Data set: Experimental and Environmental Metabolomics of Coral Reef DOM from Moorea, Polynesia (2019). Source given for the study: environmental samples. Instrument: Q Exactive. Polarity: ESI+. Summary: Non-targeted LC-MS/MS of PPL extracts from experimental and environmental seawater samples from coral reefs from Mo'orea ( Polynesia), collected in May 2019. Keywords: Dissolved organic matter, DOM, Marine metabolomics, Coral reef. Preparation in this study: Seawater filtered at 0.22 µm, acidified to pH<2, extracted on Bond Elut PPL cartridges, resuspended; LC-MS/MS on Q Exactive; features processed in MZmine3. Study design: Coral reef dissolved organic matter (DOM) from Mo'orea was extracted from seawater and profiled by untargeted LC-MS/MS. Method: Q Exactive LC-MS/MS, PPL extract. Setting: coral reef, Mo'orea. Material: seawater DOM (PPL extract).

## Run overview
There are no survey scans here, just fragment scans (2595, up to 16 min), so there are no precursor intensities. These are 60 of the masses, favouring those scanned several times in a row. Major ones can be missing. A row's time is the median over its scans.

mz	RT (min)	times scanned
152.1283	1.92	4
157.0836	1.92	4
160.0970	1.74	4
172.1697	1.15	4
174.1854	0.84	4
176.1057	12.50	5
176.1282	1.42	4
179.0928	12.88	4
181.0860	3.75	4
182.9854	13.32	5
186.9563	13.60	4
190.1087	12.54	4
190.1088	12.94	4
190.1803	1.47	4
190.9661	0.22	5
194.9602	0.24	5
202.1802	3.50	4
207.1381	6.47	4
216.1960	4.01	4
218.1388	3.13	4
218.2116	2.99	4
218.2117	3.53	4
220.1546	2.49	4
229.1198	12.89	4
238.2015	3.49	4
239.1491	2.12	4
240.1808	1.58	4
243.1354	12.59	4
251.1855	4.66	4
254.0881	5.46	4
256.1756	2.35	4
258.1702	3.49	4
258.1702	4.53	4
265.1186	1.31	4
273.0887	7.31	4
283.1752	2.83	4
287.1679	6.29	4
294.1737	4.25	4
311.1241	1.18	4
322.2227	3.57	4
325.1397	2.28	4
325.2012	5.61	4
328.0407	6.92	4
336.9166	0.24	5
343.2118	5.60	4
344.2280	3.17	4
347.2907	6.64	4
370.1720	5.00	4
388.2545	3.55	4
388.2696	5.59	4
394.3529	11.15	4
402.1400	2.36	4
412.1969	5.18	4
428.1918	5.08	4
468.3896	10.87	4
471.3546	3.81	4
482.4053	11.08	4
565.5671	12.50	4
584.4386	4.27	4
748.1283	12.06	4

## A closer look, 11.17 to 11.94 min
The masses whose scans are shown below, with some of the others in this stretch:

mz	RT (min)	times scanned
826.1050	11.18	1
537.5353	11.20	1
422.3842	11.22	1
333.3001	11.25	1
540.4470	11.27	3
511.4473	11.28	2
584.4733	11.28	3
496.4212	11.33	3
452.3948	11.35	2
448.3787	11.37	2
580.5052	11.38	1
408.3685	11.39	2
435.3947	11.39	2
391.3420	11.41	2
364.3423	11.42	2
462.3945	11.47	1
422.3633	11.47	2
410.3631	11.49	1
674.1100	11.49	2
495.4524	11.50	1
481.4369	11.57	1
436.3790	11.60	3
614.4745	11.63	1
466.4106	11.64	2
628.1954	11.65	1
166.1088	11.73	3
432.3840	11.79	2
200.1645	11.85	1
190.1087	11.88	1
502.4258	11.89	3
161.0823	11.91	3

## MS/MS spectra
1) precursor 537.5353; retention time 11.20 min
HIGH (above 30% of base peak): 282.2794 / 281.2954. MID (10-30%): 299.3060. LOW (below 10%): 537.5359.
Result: [M+H]+ of C34H68N2O2; probably N-[2-(hexadecanoylamino)ethyl]hexadecanamide, CCCCCCCCCCCCCCCC(=O)NCCNC(=O)CCCCCCCCCCCCCCC or a near isomer. Class: Fatty Acyls.
Peak formulas, by exact mass: 537.5359 C34H69N2O2+ (precursor); 299.3060 C18H39N2O+; 282.2794 C18H36NO+; 281.2954 C18H37N2+

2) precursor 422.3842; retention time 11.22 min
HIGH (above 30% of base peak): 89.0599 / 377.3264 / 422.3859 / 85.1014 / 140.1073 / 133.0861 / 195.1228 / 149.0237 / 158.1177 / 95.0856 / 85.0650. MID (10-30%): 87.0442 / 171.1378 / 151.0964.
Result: Best ion formula, uncertain: C23H52NO5+.
Peak formulas, by exact mass: 422.3859 C23H52NO5+ (precursor); 377.3264 C21H45O5+ loss of C2H7N; 195.1228 C8H19O5+; 171.1378 C10H19O2+; 158.1177 C8H16NO2+; 151.0964 C6H15O4+; 95.0856 C7H11+; 87.0442 C4H7O2+; 85.1014 C6H13+; 85.0650 C5H9O+

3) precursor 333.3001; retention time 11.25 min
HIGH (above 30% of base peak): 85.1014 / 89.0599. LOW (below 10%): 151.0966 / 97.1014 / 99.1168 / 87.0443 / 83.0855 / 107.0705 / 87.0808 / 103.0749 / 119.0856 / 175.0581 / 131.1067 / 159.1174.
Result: [M+H]+ of C19H40O4; a weak lead is 2-[2-(2-tridecoxyethoxy)ethoxy]ethanol, CCCCCCCCCCCCCOCCOCCOCCO or something close to it.
Peak formulas, by exact mass: 151.0966 C6H15O4+ loss of C13H26; 107.0705 C4H11O3+; 103.0749 C5H11O2+; 99.1168 C7H15+; 97.1014 C7H13+; 87.0808 C5H11O+; 87.0443 C4H7O2+; 85.1014 C6H13+; 83.0855 C6H11+

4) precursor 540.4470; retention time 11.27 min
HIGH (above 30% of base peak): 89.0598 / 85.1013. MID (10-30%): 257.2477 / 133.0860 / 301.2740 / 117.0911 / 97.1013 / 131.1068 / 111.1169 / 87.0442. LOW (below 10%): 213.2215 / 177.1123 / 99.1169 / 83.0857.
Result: [M+NH4]+ of C28H58O8; a weak lead is CCCCCCCCCCCCCCOCCOCCOCCOCCOCCOCCOCCO or something close to it.
Peak formulas, by exact mass: 257.2477 C16H33O2+; 213.2215 C14H29O+; 131.1068 C7H15O2+; 117.0911 C6H13O2+; 111.1169 C8H15+; 99.1169 C7H15+; 97.1013 C7H13+; 87.0442 C4H7O2+; 85.1013 C6H13+; 83.0857 C6H11+
Possible structures for C28H58O8 [M+NH4]+ (probability): CCCCCCCCCCCCCCOCCOCCOCCOCCOCCOCCOCCO (16%); CCCCCCCCCCCCOCC(C)OCC(C)OCCOCCOCCOCCOCCO (6%); not listed (78%)

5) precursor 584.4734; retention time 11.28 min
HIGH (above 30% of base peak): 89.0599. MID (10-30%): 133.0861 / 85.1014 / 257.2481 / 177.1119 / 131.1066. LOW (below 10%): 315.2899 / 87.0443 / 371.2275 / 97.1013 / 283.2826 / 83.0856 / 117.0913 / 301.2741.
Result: [M+NH4]+ of C30H62O9; a weak lead is CCCCCCCCOCCOCCOCCOCCOCCOCCOCCOCCOCCCCCC or something close to it. Class: Organooxygen compounds.
Peak formulas, by exact mass: 371.2275 C16H35O9+; 315.2899 C19H39O3+; 257.2481 C16H33O2+; 177.1119 C8H17O4+; 133.0861 C6H13O3+; 131.1066 C7H15O2+; 97.1013 C7H13+; 89.0599 C4H9O2+; 87.0443 C4H7O2+; 85.1014 C6H13+; 83.0856 C6H11+

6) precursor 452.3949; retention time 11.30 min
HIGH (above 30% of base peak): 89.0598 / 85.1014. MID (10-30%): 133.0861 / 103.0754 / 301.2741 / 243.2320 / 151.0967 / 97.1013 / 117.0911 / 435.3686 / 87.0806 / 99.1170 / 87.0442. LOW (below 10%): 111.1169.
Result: [M+NH4]+ of C24H50O6; a weak lead is CCCCCCCCCCCCCCOCCOCCOCCOCCOCCO or something close to it.
Peak formulas, by exact mass: 435.3686 C24H51O6+ loss of NH3; 243.2320 C15H31O2+; 151.0967 C6H15O4+; 117.0911 C6H13O2+; 111.1169 C8H15+; 103.0754 C5H11O2+; 99.1170 C7H15+; 97.1013 C7H13+; 87.0806 C5H11O+; 87.0442 C4H7O2+; 85.1014 C6H13+

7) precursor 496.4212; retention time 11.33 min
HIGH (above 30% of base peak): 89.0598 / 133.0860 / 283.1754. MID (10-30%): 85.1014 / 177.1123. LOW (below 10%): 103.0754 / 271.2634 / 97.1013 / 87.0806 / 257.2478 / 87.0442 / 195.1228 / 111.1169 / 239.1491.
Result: Likely formula C26H54O7 ([M+NH4]+, ion C26H58NO7+).
Peak formulas, by exact mass: 283.1754 C12H27O7+; 271.2634 C17H35O2+; 257.2478 C16H33O2+; 103.0754 C5H11O2+; 97.1013 C7H13+; 87.0806 C5H11O+; 85.1014 C6H13+

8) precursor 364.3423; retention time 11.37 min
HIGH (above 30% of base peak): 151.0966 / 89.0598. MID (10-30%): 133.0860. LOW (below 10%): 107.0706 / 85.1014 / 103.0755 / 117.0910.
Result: [M+NH4]+ of C20H42O4; a weak lead is 2-[2-(2-tetradecoxyethoxy)ethoxy]ethanol, CCCCCCCCCCCCCCOCCOCCOCCO or something close to it. Class: Organooxygen compounds.
Peak formulas, by exact mass: 151.0966 C6H15O4+; 107.0706 C4H11O3+

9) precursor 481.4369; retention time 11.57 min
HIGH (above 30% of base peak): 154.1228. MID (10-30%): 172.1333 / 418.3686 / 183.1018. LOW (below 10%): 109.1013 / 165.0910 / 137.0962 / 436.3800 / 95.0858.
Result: Best ion formula, uncertain: C29H57N2O3+.
Peak formulas, by exact mass: 418.3686 C27H48NO2+; 183.1018 C10H15O3+; 172.1333 C9H18NO2+; 165.0910 C10H13O2+; 154.1228 C9H16NO+; 137.0962 C9H13O+; 109.1013 C8H13+

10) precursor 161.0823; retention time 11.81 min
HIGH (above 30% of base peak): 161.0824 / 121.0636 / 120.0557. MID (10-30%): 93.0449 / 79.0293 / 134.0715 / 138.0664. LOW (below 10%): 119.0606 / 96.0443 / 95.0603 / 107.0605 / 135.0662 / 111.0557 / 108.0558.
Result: Ion formula C8H9N4+; adduct and structure open.
Peak formulas, by exact mass: 161.0824 C8H9N4+ (precursor); 134.0715 C7H8N3+ loss of HCN; 121.0636 C6H7N3+•; 120.0557 C6H6N3+ loss of C2H3N; 119.0606 C7H7N2+ loss of CH2N2; 93.0449 C5H5N2+ loss of C3H4N2; 79.0293 C4H3N2+ loss of C4H6N2

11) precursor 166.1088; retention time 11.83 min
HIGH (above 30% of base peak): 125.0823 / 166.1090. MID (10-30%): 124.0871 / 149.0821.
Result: Ion formula C7H12N5+; adduct and structure open.
Peak formulas, by exact mass: 166.1090 C7H12N5+ (precursor); 149.0821 C7H9N4+ loss of NH3; 125.0823 C5H9N4+ loss of C2H3N; 124.0871 C6H10N3+ loss of CH2N2

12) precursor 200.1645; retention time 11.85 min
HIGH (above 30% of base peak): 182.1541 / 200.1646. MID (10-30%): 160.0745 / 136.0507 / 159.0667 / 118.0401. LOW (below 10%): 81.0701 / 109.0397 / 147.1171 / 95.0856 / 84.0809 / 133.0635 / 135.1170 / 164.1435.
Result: Ion formula C11H22NO2+; adduct and structure open. Possibly formed in the source.
Peak formulas, by exact mass: 200.1646 C11H22NO2+ (precursor); 182.1541 C11H20NO+ loss of H2O; 147.1171 C11H15+ loss of 2 H2O + NH3; 95.0856 C7H11+ loss of C4H11NO2; 84.0809 C5H10N+ loss of C6H12O2; 81.0701 C6H9+ loss of C5H13NO2

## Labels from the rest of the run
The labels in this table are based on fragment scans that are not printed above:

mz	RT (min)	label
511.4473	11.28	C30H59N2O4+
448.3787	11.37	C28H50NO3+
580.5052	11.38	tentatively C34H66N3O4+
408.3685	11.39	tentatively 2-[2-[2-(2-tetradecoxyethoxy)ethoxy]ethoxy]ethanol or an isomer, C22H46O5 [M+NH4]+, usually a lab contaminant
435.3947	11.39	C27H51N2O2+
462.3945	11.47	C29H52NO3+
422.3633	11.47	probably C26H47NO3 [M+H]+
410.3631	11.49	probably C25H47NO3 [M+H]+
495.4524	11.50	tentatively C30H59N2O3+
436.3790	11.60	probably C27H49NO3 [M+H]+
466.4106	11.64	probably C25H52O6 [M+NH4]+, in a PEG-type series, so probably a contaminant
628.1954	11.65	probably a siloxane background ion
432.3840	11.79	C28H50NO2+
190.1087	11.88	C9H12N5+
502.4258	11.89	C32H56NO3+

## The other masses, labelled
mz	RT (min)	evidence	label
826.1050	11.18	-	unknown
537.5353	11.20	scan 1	likely N-[2-(hexadecanoylamino)ethyl]hexadecanamide or an isomer, C34H68N2O2 [M+H]+, usually a lab contaminant
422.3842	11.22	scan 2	tentatively C23H52NO5+, in a PEG-type series, so probably a contaminant
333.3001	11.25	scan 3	tentatively 2-[2-(2-tridecoxyethoxy)ethoxy]ethanol or an isomer, C19H40O4 [M+H]+, usually a lab contaminant
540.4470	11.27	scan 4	tentatively CCCCCCCCCCCCCCOCCOCCOCCOCCOCCOCCOCCO or an isomer, C28H58O8 [M+NH4]+, usually a lab contaminant
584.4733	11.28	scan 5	tentatively CCCCCCCCOCCOCCOCCOCCOCCOCCOCCOCCOCCCCCC or an isomer, C30H62O9 [M+NH4]+, usually a lab contaminant
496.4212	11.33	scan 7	probably C26H54O7 [M+NH4]+, in a PEG-type series, so probably a contaminant
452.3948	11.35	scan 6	tentatively CCCCCCCCCCCCCCOCCOCCOCCOCCOCCO or an isomer, C24H50O6 [M+NH4]+, usually a lab contaminant
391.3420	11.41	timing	probably [M+H]+ of the molecule that gives 408.3685 (C22H46O5), usually a lab contaminant
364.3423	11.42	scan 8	tentatively 2-[2-(2-tetradecoxyethoxy)ethoxy]ethanol or an isomer, C20H42O4 [M+NH4]+, usually a lab contaminant
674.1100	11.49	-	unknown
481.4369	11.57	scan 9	tentatively C29H57N2O3+
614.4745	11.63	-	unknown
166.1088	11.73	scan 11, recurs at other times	C7H12N5+ (perhaps background, or a peak's tail)
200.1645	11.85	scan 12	C11H22NO2+
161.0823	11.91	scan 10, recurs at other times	C8H9N4+ (perhaps background, or a peak's tail)

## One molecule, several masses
- At 11.39 min, 2 masses probably come from one molecule, tentatively 2-[2-[2-(2-tetradecoxyethoxy)ethoxy]ethoxy]ethanol or an isomer (C22H46O5), usually a lab contaminant: 408.3685 [M+NH4]+ and 391.3420 [M+H]+.